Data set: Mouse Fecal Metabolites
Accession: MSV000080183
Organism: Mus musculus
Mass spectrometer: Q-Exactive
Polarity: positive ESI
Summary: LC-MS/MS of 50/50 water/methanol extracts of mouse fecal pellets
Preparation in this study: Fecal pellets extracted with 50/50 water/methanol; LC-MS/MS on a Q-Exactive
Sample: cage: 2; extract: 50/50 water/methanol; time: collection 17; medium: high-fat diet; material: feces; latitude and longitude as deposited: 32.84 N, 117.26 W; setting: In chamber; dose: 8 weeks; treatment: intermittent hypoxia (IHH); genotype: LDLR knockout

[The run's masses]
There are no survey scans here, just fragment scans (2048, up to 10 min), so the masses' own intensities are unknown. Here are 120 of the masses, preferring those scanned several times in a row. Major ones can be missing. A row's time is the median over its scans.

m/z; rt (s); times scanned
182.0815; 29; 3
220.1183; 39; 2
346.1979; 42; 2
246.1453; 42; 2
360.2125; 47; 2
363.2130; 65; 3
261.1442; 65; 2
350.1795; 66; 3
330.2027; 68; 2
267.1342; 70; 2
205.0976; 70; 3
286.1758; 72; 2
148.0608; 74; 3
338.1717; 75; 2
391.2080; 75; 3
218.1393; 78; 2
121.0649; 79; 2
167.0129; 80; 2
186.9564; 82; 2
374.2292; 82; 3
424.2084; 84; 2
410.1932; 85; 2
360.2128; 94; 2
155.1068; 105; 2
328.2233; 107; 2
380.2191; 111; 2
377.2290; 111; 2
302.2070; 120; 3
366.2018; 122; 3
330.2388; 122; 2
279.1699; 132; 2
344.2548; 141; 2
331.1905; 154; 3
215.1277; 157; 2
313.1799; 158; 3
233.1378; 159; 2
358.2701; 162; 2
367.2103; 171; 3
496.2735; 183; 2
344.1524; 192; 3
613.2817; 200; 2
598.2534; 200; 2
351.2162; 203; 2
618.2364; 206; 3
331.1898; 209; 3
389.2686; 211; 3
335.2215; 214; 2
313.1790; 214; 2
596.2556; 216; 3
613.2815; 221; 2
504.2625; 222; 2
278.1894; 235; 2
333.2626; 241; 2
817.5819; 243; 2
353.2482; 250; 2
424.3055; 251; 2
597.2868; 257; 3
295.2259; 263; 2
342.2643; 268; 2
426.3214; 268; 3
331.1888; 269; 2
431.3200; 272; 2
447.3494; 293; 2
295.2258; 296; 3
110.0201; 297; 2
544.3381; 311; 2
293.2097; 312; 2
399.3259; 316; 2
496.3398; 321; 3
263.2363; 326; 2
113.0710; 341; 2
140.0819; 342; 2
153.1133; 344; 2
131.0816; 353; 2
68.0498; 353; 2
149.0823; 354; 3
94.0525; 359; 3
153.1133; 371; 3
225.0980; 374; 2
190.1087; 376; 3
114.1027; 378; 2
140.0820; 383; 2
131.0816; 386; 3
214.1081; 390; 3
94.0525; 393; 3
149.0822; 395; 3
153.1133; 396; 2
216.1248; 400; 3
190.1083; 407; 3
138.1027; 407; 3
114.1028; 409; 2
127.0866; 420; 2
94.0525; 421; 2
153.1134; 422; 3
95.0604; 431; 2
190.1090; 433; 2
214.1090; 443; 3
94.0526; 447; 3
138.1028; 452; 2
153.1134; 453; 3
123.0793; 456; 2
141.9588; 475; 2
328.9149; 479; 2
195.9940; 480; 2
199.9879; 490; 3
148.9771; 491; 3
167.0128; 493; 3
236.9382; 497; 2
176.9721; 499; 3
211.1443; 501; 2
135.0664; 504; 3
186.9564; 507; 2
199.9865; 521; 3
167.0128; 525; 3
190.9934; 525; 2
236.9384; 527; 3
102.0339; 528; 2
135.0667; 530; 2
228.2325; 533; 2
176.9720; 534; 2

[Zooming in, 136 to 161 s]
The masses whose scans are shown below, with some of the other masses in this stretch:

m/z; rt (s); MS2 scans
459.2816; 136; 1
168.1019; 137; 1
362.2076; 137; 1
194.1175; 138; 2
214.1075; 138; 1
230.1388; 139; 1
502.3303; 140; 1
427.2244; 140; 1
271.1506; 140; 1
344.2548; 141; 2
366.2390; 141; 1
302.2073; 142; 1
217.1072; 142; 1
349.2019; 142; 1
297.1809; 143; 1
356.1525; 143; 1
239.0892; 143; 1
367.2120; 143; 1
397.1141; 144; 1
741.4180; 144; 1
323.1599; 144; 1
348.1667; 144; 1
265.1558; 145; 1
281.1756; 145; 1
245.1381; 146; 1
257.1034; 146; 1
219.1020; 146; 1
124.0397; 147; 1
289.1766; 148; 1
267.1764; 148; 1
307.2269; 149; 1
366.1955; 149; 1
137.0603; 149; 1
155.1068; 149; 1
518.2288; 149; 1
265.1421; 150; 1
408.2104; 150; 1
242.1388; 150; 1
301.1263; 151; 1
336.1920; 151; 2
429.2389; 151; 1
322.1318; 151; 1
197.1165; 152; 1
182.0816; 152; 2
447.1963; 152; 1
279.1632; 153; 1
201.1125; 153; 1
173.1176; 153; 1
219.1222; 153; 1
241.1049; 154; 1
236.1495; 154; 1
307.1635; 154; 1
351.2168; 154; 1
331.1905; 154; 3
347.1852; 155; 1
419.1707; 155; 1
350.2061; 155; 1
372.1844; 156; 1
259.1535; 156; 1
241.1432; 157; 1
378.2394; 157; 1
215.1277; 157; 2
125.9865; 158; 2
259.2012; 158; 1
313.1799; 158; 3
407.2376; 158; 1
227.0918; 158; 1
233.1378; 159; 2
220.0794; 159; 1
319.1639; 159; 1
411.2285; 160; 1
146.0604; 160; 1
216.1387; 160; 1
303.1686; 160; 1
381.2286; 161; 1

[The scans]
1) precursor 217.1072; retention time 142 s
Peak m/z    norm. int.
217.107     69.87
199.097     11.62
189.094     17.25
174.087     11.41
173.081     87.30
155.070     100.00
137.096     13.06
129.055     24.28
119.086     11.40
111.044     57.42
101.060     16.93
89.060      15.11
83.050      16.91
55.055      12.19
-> [M+H]+ of C10H16O5; best candidate, uncertain: Lactone G (AA-DEG), O=C1CCCCC(=O)OCCOCCO1. (p = 0.60).
Structure candidates for C10H16O5 [M+H]+, most likely first: Lactone G (AA-DEG), O=C1CCCCC(=O)OCCOCCO1, p=60%; something else, p=40%
Annotated peaks: 55.055: C4H7+ loss of C6H10O5; 83.050: C5H7O+ loss of C5H10O4; 89.060: C4H9O2+ loss of C6H8O3; 101.060: C5H9O2+ loss of C5H8O3; 111.044: C6H7O2+ loss of C4H10O3; 119.086: C9H11+; 129.055: C6H9O3+ loss of C4H8O2; 137.096: C9H13O+ loss of CH4O4; 155.070: C8H11O3+ loss of C2H6O2; 173.081: C8H13O4+ loss of C2H4O; 199.097: C10H15O4+ loss of H2O; 217.107: precursor

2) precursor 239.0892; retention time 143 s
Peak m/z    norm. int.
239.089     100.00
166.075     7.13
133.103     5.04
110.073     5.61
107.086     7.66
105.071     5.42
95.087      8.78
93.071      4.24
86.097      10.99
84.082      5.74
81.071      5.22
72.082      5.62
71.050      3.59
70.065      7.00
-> Comes out with scan 1, and the two masses fit one molecule, C10H16O5, as [M+H]+ there and [M+Na]+ here. Without that clue: Small ions: 107.086 C8H11+, 95.087 C7H11+, 93.071 C7H9+, 86.097 C5H12N+, 84.082 C5H10N+, 81.071 C6H9+, 71.050 C4H7O+, 70.065 C4H8N+. Often a marker: 86.097 (leucine or isoleucine immonium), 84.082 (lysine or pipecolate immonium), 70.065 (proline immonium); isomers are possible. No formula scored well. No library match.

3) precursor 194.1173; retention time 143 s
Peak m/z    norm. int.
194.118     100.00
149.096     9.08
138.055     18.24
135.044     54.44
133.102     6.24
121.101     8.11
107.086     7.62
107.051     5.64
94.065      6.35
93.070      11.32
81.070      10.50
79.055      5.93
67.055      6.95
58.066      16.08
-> Ion C11H16NO2+, likely [M+H]+ of C11H15NO2; structure open. (p = 0.81).
Annotated peaks: 58.066: C3H8N+ loss of C8H8O2; 67.055: C5H7+ loss of C6H9NO2; 79.055: C6H7+ loss of C5H9NO2; 81.070: C6H9+ loss of C5H7NO2; 93.070: C7H9+ loss of C4H7NO2; 94.065: C6H8N+ loss of C5H8O2; 107.086: C8H11+ loss of C3H5NO2; 121.101: C9H13+ loss of C2H3NO2; 133.102: C10H13+ loss of CH3NO2; 135.044: C8H7O2+ loss of C3H9N; 138.055: C7H8NO2+ loss of C4H8; 149.096: C10H13O+ loss of CH3NO; 194.118: precursor

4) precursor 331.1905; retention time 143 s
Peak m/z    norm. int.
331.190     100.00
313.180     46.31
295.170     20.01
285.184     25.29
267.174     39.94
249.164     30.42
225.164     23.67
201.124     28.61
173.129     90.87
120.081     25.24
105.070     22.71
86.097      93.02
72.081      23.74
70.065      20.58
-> Neutral losses: H2O to 313.180, 2 H2O to 295.170, CH2O2 to 285.184, CH2O2 + H2O to 267.174. Small ions: 120.081 C8H10N+, 105.070 C8H9+, 86.097 C5H12N+, 72.081 C4H10N+, 70.065 C4H8N+. Often a marker: 120.081 (phenylalanine immonium), 86.097 (leucine or isoleucine immonium), 70.065 (proline immonium); isomers are possible. No formula scored well. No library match.

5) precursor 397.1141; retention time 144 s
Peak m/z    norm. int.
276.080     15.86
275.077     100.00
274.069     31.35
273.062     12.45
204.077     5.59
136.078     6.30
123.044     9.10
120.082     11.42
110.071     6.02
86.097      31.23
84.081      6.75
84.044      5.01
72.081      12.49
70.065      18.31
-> Tentative formulas, best first: C20H18FN4O2S+ 0.89. If right, neutral C20H17FN4O2S, [M+H]+. Under C20H18FN4O2S+: assigned product ions: 275.077 C13H12FN4S+, 273.062 C13H10FN4S+, 204.077 C10H10N3O2+, 123.044 C7H7O2+, 84.081 C5H10N+, 84.044 C4H6NO+, 72.081 C4H10N+, 70.065 C4H8N+. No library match.

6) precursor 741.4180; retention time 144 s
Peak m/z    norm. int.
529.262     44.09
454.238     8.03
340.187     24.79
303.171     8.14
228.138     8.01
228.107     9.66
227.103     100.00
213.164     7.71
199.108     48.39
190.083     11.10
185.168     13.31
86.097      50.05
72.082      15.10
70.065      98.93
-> Ion C33H57N8O11+, likely [M+H]+ of C33H56N8O11; structure open. (p = 0.74).
Annotated peaks: 70.065: C4H8N+; 72.082: C4H10N+; 86.097: C5H12N+; 199.108: C9H15N2O3+; 213.164: C16H21+; 227.103: C10H15N2O4+; 228.138: C15H18NO+; 303.171: C17H23N2O3+

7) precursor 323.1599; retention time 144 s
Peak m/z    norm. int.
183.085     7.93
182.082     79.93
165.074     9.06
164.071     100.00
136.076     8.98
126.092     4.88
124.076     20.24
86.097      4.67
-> Ion formula probably C16H23N2O5+. (p = 0.51).
Annotated peaks: 86.097: C5H12N+; 124.076: C7H10NO+ loss of C9H13NO4; 126.092: C7H12NO+ loss of C9H11NO4; 136.076: C8H10NO+ loss of C8H13NO4; 164.071: C9H10NO2+ loss of C7H13NO3; 182.082: C9H12NO3+ loss of C7H11NO2

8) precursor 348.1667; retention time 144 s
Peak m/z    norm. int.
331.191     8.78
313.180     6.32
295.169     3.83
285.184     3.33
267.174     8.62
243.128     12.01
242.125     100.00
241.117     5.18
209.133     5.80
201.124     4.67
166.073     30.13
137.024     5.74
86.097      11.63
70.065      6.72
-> Ion formula probably C15H26NO8+. The call may need more than this one scan. (p = 0.57).
Annotated peaks: 70.065: C4H8N+; 86.097: C5H12N+; 137.024: C7H5O3+; 242.125: C8H20NO7+ loss of C7H6O

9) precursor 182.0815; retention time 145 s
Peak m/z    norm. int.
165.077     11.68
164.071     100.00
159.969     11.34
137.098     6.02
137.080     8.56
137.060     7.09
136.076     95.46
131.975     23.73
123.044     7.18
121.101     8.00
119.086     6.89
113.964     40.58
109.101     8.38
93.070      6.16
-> Ion C9H12NO3+, likely [M+H]+ of C9H11NO3; structure open. (p = 0.89).
Annotated peaks: 93.070: C7H9+ loss of C2H3NO3; 123.044: C7H7O2+ loss of C2H5NO; 136.076: C8H10NO+ loss of CH2O2; 137.060: C8H9O2+ loss of CH3NO; 164.071: C9H10NO2+ loss of H2O

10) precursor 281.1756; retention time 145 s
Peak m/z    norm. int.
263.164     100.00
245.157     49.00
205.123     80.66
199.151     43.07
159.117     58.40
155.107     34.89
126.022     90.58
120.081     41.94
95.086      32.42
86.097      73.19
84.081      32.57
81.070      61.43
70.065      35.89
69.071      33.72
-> Small ions: 159.117 C12H15+, 120.081 C8H10N+, 95.086 C7H11+, 86.097 C5H12N+, 84.081 C5H10N+, 81.070 C6H9+, 70.065 C4H8N+, 69.071 C5H9+. Often a marker: 120.081 (phenylalanine immonium), 86.097 (leucine or isoleucine immonium), 84.081 (lysine or pipecolate immonium); isomers are possible. No formula scored well. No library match.

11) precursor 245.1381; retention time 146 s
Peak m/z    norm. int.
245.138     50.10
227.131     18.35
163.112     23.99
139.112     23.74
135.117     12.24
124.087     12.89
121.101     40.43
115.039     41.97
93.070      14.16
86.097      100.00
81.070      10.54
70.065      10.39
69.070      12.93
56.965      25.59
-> Small ions: 135.117 C10H15+, 121.101 C9H13+, 115.039 C5H7O3+, 93.070 C7H9+, 86.097 C5H12N+, 81.070 C6H9+, 70.065 C4H8N+, 69.070 C5H9+. Often a marker: 86.097 (leucine or isoleucine immonium); isomers are possible. No formula scored well. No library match.

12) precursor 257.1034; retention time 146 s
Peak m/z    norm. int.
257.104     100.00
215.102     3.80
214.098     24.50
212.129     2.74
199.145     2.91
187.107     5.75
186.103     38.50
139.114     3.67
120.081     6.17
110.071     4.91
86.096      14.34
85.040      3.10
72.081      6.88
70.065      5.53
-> [M+H]+ of C13H12N4O2, probably Lumiflavin, Cc1cc2nc3c(O)nc(=O)nc-3n(C)c2cc1C. (p = 0.77). Class: Pteridines and derivatives.
Structure candidates for C13H12N4O2 [M+H]+, most likely first: Lumiflavin, Cc1cc2nc3c(O)nc(=O)nc-3n(C)c2cc1C, p=77%; something else, p=23%
Annotated peaks: 70.065: C4H8N+ loss of C9H5N3O2; 85.040: C3H5N2O+ loss of C10H8N2O; 110.071: C5H8N3+ loss of C8H5NO2; 120.081: C8H10N+ loss of C5H3N3O2; 186.103: C11H12N3+ loss of C2HNO2; 214.098: C12H12N3O+ loss of HNCO; 257.104: precursor

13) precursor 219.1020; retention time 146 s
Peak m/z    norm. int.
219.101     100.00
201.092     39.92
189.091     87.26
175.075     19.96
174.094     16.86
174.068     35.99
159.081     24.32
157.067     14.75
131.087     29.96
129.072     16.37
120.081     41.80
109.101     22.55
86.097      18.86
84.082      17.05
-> Neutral losses: H2O to 201.092, CH2O to 189.091, C2H4O2 to 159.081. Small ions: 109.101 C8H13+, 86.097 C5H12N+, 84.082 C5H10N+. Often a marker: 86.097 (leucine or isoleucine immonium), 84.082 (lysine or pipecolate immonium); isomers are possible. No formula scored well. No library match.

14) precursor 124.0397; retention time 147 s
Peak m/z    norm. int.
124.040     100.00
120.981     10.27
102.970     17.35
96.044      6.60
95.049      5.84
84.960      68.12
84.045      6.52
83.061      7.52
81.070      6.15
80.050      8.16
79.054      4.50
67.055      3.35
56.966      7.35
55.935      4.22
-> Ion formula probably C6H6NO2+. Possibly formed in the source.

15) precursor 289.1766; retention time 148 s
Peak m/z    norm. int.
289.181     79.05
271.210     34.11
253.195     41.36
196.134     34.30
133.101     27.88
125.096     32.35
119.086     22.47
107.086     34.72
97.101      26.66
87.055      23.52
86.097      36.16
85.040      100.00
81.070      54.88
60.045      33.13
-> Neutral losses: C8H13NO5 to 86.097. Small ions: 133.101 C10H13+, 119.086 C9H11+, 107.086 C8H11+, 97.101 C7H13+, 87.055 C3H7N2O+, 86.097 C5H12N+, 85.040 C3H5N2O+, 81.070 C6H9+, 60.045 C2H6NO+. Often a marker: 86.097 (leucine or isoleucine immonium); isomers are possible. No formula scored well. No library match.

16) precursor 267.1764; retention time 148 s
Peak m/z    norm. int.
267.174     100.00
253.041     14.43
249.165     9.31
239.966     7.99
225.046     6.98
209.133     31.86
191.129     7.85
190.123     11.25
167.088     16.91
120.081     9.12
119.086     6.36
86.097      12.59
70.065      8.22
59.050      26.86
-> Neutral losses: H2O to 249.165. Small ions: 119.086 C9H11+, 59.050 C3H7O+. No formula scored well. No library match.

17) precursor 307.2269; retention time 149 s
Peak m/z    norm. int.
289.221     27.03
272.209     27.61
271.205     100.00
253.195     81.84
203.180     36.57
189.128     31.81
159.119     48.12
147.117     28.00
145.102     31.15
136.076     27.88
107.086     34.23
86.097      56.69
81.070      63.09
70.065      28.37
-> Neutral losses: 2 H2O to 271.205, 3 H2O to 253.195. Small ions: 147.117 C11H15+, 145.102 C11H13+, 107.086 C8H11+, 86.097 C5H12N+, 81.070 C6H9+, 70.065 C4H8N+. Often a marker: 86.097 (leucine or isoleucine immonium), 70.065 (proline immonium); isomers are possible. No formula scored well. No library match.

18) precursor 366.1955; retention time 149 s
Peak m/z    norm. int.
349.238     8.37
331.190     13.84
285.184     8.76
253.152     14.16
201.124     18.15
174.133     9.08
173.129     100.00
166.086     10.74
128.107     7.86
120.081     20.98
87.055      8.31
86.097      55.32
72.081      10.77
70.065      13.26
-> Small ions: 120.081 C8H10N+, 87.055 C3H7N2O+, 86.097 C5H12N+, 72.081 C4H10N+, 70.065 C4H8N+. Often a marker: 120.081 (phenylalanine immonium), 86.097 (leucine or isoleucine immonium); isomers are possible. No formula scored well. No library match.

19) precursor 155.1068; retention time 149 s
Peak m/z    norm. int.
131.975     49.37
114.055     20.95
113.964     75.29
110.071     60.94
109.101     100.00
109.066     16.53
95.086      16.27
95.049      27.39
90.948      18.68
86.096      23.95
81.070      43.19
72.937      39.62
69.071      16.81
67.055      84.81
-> Neutral losses: CH2O2 to 109.101, C2H6O to 109.066, C2H4O2 to 95.086. Small ions: 109.101 C8H13+, 95.086 C7H11+, 86.096 C5H12N+, 81.070 C6H9+, 69.071 C5H9+, 67.055 C5H7+. Often a marker: 86.096 (leucine or isoleucine immonium); isomers are possible. No formula scored well. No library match.

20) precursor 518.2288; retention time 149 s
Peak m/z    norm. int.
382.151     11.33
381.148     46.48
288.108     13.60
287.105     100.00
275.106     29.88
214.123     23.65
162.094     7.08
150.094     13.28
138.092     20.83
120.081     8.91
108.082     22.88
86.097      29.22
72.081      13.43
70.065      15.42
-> Small ions: 138.092 C8H12NO+, 120.081 C8H10N+, 86.097 C5H12N+, 72.081 C4H10N+, 70.065 C4H8N+. Often a marker: 86.097 (leucine or isoleucine immonium), 70.065 (proline immonium); isomers are possible. No formula scored well. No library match.

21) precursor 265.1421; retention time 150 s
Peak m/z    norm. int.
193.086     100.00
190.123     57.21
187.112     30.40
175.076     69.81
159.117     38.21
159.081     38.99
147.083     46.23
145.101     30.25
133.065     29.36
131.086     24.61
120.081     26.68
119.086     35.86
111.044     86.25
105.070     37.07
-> Small ions: 159.117 C12H15+, 145.101 C11H13+, 131.086 C10H11+, 120.081 C8H10N+, 119.086 C9H11+, 105.070 C8H9+. Often a marker: 120.081 (phenylalanine immonium); isomers are possible. No formula scored well. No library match.

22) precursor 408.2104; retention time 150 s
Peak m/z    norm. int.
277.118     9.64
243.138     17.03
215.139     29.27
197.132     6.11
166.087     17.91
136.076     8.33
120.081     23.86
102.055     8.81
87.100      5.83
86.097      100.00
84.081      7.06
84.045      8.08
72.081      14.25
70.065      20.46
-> Tentatively Ile-Glu-Phe, CCC(C)C(N)C(=O)NC(CCC(=O)O)C(=O)NC(Cc1ccccc1)C(=O)O or a related isomer (C20H29N3O6, [M+H]+). (p = 0.52).
Structure candidates for C20H29N3O6 [M+H]+, most likely first: Ile-Glu-Phe, CCC(C)C(N)C(=O)NC(CCC(=O)O)C(=O)NC(Cc1ccccc1)C(=O)O, p=34%; Leu-Glu-Phe, CC(C)CC(N)C(=O)NC(CCC(=O)O)C(=O)NC(Cc1ccccc1)C(=O)O, p=9%; Glu-Ile-Phe, CCC(C)C(NC(=O)C(N)CCC(=O)O)C(=O)NC(Cc1ccccc1)C(=O)O, p=4%; something else, p=53%
Annotated peaks: 70.065: C4H8N+; 72.081: C4H10N+; 84.045: C4H6NO+; 84.081: C5H10N+; 86.097: C5H12N+; 102.055: C4H8NO2+; 120.081: C8H10N+; 136.076: C8H10NO+; 166.087: C9H12NO2+; 197.132: C15H17+; 215.139: C10H19N2O3+ loss of C10H11NO3; 243.138: C16H19O2+ loss of C4H11N3O4; 277.118: C14H17N2O4+ loss of C6H13NO2

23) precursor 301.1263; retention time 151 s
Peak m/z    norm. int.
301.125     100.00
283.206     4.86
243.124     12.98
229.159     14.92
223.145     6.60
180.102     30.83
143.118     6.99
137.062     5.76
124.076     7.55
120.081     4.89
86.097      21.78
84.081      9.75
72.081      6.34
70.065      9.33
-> Small ions: 143.118 C7H15N2O+, 124.076 C7H10NO+, 120.081 C8H10N+, 86.097 C5H12N+, 84.081 C5H10N+, 72.081 C4H10N+, 70.065 C4H8N+. Often a marker: 120.081 (phenylalanine immonium), 86.097 (leucine or isoleucine immonium), 84.081 (lysine or pipecolate immonium); isomers are possible. No formula scored well. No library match.

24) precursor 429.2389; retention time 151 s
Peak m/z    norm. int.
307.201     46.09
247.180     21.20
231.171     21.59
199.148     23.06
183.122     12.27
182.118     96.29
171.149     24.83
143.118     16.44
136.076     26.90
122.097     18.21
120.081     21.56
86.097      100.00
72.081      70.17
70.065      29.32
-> Small ions: 143.118 C7H15N2O+, 136.076 C8H10NO+, 122.097 C8H12N+, 120.081 C8H10N+, 86.097 C5H12N+, 72.081 C4H10N+, 70.065 C4H8N+. Often a marker: 136.076 (tyrosine immonium), 120.081 (phenylalanine immonium), 86.097 (leucine or isoleucine immonium); isomers are possible. Tentative formulas, best first: C24H33N2O5+ 0.39. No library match.

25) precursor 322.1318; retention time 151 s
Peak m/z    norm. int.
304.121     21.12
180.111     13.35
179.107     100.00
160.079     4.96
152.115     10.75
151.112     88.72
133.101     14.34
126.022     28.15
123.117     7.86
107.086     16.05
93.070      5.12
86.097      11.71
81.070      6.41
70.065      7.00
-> Ion formula probably C13H24NO6S+. (p = 0.73).
Annotated peaks: 70.065: C4H8N+; 81.070: C6H9+; 86.097: C5H12N+; 93.070: C7H9+; 107.086: C8H11+; 123.117: C9H15+ loss of C4H9NO6S; 126.022: C2H8NO3S+ loss of C11H16O3; 133.101: C10H13+; 151.112: C10H15O+ loss of C3H9NO5S; 160.079: C7H14NOS+ loss of C6H10O5; 179.107: C11H15O2+; 304.121: C13H22NO5S+ loss of H2O

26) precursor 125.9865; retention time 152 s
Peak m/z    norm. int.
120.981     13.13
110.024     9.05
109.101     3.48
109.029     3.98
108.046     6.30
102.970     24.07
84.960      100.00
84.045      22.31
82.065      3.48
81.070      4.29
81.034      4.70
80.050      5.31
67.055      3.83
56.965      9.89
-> Likely calcium adduct ion: CaC3H4NO2+. (p = 0.65)

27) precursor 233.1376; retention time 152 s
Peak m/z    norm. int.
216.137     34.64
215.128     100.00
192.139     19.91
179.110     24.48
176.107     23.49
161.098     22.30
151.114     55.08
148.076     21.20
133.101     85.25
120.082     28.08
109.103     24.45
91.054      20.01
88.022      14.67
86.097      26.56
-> Neutral losses: H2O to 215.128. Small ions: 133.101 C10H13+, 91.054 C7H7+, 86.097 C5H12N+. Often a marker: 91.054 (benzyl or tropylium), 86.097 (leucine or isoleucine immonium); isomers are possible. No formula scored well. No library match.

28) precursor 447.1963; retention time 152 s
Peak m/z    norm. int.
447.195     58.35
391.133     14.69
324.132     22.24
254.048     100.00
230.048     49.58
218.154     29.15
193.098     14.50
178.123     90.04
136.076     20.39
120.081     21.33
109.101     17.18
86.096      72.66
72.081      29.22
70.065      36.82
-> Neutral losses: C4H8 to 391.133. Small ions: 136.076 C8H10NO+, 120.081 C8H10N+, 109.101 C8H13+, 86.096 C5H12N+, 72.081 C4H10N+, 70.065 C4H8N+. Often a marker: 136.076 (tyrosine immonium), 120.081 (phenylalanine immonium), 86.096 (leucine or isoleucine immonium); isomers are possible. No formula scored well. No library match.

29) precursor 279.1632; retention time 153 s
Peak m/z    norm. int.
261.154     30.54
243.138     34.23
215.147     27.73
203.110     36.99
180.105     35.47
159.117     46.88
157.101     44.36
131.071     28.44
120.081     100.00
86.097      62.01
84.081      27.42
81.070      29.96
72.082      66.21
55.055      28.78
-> Neutral losses: H2O to 261.154, CH2O2 + H2O to 215.147. Small ions: 159.117 C12H15+, 157.101 C12H13+, 131.071 C6H11O3+, 120.081 C8H10N+, 86.097 C5H12N+, 84.081 C5H10N+, 81.070 C6H9+, 72.082 C4H10N+, 55.055 C4H7+. Often a marker: 120.081 (phenylalanine immonium), 86.097 (leucine or isoleucine immonium), 84.081 (lysine or pipecolate immonium); isomers are possible. No formula scored well. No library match.

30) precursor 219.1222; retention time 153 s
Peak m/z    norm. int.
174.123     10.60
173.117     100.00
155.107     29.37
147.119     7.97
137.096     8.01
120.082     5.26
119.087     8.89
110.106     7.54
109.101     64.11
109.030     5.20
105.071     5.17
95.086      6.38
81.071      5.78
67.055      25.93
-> [M+H]+ of C10H18O5; best candidate, uncertain: 2-Hydroxydecanedioic acid, O=C(O)CCCCCCCC(O)C(=O)O. (p = 0.56).
Structure candidates for C10H18O5 [M+H]+, most likely first: 2-Hydroxydecanedioic acid, O=C(O)CCCCCCCC(O)C(=O)O, p=56%; something else, p=44%
Annotated peaks: 67.055: C5H7+ loss of C5H12O5; 81.071: C6H9+ loss of C4H10O5; 95.086: C7H11+ loss of C3H8O5; 109.101: C8H13+ loss of C2H6O5; 137.096: C9H13O+; 155.107: C9H15O2+ loss of CH2O2 + H2O; 173.117: C9H17O3+ loss of CH2O2

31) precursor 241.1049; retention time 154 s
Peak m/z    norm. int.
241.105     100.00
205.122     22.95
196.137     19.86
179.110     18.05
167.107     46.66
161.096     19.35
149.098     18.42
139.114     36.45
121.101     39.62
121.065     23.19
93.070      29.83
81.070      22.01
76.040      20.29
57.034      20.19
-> Appears at about the same time as scan 30, and together they fit one molecule, C10H18O5, as [M+H]+ there and [M+Na]+ here. Going by this scan only: Small ions: 81.070 C6H9+, 76.040 C2H6NO2+, 57.034 C3H5O+. No formula scored well. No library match.

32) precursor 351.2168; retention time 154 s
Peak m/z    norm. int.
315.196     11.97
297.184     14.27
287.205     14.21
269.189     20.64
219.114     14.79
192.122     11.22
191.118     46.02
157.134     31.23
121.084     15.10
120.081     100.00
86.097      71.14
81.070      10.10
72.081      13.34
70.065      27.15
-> Neutral losses: 2 H2O to 315.196, 3 H2O to 297.184. Small ions: 120.081 C8H10N+, 86.097 C5H12N+, 81.070 C6H9+, 72.081 C4H10N+, 70.065 C4H8N+. Often a marker: 120.081 (phenylalanine immonium), 86.097 (leucine or isoleucine immonium), 70.065 (proline immonium); isomers are possible. No formula scored well. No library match.

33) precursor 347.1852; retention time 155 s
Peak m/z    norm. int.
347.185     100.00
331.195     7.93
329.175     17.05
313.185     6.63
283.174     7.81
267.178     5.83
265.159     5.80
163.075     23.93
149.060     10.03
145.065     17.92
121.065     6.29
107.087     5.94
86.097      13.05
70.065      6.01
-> Neutral losses: H2O to 329.175. Small ions: 86.097 C5H12N+, 70.065 C4H8N+. Often a marker: 86.097 (leucine or isoleucine immonium), 70.065 (proline immonium); isomers are possible. No formula scored well. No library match.

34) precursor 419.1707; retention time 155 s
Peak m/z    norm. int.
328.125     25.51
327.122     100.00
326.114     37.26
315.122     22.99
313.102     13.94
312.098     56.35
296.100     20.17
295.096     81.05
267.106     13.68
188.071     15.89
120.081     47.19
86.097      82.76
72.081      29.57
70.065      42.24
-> Small ions: 120.081 C8H10N+, 86.097 C5H12N+, 72.081 C4H10N+, 70.065 C4H8N+. Often a marker: 120.081 (phenylalanine immonium), 86.097 (leucine or isoleucine immonium), 70.065 (proline immonium); isomers are possible. No formula scored well. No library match.

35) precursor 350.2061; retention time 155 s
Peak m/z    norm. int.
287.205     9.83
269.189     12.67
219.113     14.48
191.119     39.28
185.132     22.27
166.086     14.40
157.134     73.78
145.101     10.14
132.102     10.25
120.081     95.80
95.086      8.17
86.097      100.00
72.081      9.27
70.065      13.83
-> Ion C18H28N3O4+, likely [M+H]+ of C18H27N3O4; structure open. (p = 0.97). Class: Polypeptides.
Structure candidates for C18H27N3O4 [M+H]+, most likely first: Ala-Ile-Phe, CCC(C)C(NC(=O)C(C)N)C(=O)NC(Cc1ccccc1)C(=O)O, p=8%; Leu-Ala-Phe, CC(C)CC(N)C(=O)NC(C)C(=O)NC(Cc1ccccc1)C(=O)O, p=5%; something else, p=87%
Annotated peaks: 70.065: C4H8N+; 72.081: C4H10N+; 86.097: C5H12N+; 95.086: C7H11+; 120.081: C8H10N+; 132.102: C6H14NO2+; 145.101: C11H13+; 157.134: C8H17N2O+ loss of C10H11NO3; 166.086: C9H12NO2+ loss of C9H16N2O2; 185.132: C14H17+ loss of C4H11N3O4; 191.119: C11H15N2O+ loss of C7H13NO3; 219.113: C12H15N2O2+ loss of C6H13NO2; 269.189: C17H23N3+•

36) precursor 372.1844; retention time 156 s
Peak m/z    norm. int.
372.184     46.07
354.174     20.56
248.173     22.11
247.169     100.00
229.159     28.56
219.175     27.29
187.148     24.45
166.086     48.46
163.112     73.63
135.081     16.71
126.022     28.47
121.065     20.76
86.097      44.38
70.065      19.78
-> Ion C18H30NO5S+, likely [M+H]+ of C18H29NO5S; structure open. (p = 0.77).
Annotated peaks: 70.065: C4H8N+; 86.097: C5H12N+; 121.065: C8H9O+; 126.022: C2H8NO3S+; 135.081: C9H11O+; 163.112: C11H15O+; 166.086: C9H12NO2+; 187.148: C14H19+ loss of C4H11NO5S; 219.175: C15H23O+ loss of C3H7NO4S; 229.159: C16H21O+; 247.169: C16H23O2+ loss of C2H7NO3S; 354.174: C18H28NO4S+ loss of H2O; 372.184: precursor

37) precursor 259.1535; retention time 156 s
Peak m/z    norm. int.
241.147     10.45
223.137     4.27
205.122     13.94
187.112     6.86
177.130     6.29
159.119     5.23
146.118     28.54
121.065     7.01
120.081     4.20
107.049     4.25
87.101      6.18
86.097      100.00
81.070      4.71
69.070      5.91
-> Neutral losses: 3 H2O to 205.122. Small ions: 86.097 C5H12N+, 69.070 C5H9+. Often a marker: 86.097 (leucine or isoleucine immonium); isomers are possible. No formula scored well. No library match.

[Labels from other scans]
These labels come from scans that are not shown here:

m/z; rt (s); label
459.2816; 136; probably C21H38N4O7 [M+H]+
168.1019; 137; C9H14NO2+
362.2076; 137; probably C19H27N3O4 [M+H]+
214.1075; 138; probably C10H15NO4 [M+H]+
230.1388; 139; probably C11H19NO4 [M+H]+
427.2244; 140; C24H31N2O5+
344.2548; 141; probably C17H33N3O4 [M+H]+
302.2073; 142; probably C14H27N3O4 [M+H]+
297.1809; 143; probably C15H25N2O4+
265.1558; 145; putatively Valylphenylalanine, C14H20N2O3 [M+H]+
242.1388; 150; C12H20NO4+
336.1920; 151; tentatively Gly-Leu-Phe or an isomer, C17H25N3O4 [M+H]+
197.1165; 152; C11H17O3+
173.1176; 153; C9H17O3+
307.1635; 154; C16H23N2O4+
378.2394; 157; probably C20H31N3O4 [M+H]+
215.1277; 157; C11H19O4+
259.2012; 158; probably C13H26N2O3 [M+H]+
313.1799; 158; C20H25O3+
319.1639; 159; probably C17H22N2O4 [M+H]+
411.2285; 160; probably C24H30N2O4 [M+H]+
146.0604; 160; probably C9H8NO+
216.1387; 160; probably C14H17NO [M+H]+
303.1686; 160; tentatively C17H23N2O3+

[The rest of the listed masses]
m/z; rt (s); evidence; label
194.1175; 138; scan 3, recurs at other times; probably C11H15NO2 [M+H]+ (perhaps background, or a peak's tail)
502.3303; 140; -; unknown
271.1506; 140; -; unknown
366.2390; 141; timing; probably [M+Na]+ of the molecule that gives 344.2548 (C17H33N3O4)
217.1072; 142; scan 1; tentatively Lactone G (AA-DEG), C10H16O5 [M+H]+, usually a lab contaminant
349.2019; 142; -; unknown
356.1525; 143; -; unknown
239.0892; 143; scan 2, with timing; probably [M+Na]+ of the molecule that gives 217.1072 (tentatively Lactone G (AA-DEG)), usually a lab contaminant
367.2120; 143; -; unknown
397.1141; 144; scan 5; unknown
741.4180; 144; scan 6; probably C33H56N8O11 [M+H]+
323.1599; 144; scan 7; tentatively C16H23N2O5+
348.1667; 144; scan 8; tentatively C15H26NO8+
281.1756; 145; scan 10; unknown
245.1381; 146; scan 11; unknown
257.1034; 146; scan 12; likely Lumiflavin, C13H12N4O2 [M+H]+
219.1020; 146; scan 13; unknown
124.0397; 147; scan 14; tentatively C6H6NO2+
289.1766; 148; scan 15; unknown
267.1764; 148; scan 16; unknown
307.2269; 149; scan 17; unknown
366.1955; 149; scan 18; unknown
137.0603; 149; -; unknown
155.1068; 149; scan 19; unknown
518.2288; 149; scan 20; unknown
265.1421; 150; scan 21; unknown
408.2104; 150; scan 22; tentatively Ile-Glu-Phe or an isomer, C20H29N3O6 [M+H]+
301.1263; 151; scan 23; unknown
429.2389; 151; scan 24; unknown
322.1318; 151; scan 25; tentatively C13H24NO6S+
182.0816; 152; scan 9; probably C9H11NO3 [M+H]+
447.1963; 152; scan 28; unknown
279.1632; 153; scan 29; unknown
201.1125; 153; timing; probably [M+H-H2O]+ of the molecule that gives 219.1222 (tentatively 2-Hydroxydecanedioic acid)
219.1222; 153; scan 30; tentatively 2-Hydroxydecanedioic acid, C10H18O5 [M+H]+
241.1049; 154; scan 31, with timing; probably [M+Na]+ of the molecule that gives 219.1222 (tentatively 2-Hydroxydecanedioic acid)
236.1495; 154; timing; probably [M+NH4]+ of the molecule that gives 219.1222 (tentatively 2-Hydroxydecanedioic acid)
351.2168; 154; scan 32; unknown
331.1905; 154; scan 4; unknown
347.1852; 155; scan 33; unknown
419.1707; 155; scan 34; unknown
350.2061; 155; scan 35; probably C18H27N3O4 [M+H]+
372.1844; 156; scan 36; probably C18H29NO5S [M+H]+
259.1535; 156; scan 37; unknown
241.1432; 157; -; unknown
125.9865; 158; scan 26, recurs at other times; probably a calcium adduct ion (perhaps background, or a peak's tail)
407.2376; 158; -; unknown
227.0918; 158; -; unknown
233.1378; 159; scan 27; unknown
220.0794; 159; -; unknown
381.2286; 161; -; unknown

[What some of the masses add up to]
- At 141 s, 2 masses probably come from one molecule, C17H33N3O4: 344.2548 [M+H]+ and 366.2390 [M+Na]+.
- At 142 s, 2 masses probably come from one molecule, tentatively Lactone G (AA-DEG) (C10H16O5), usually a lab contaminant: 217.1072 [M+H]+ and 239.0892 [M+Na]+.
- At 153 s, 4 masses probably come from one molecule, tentatively 2-Hydroxydecanedioic acid (C10H18O5): 219.1222 [M+H]+, 241.1049 [M+Na]+, 236.1495 [M+NH4]+ and 201.1125 [M+H-H2O]+.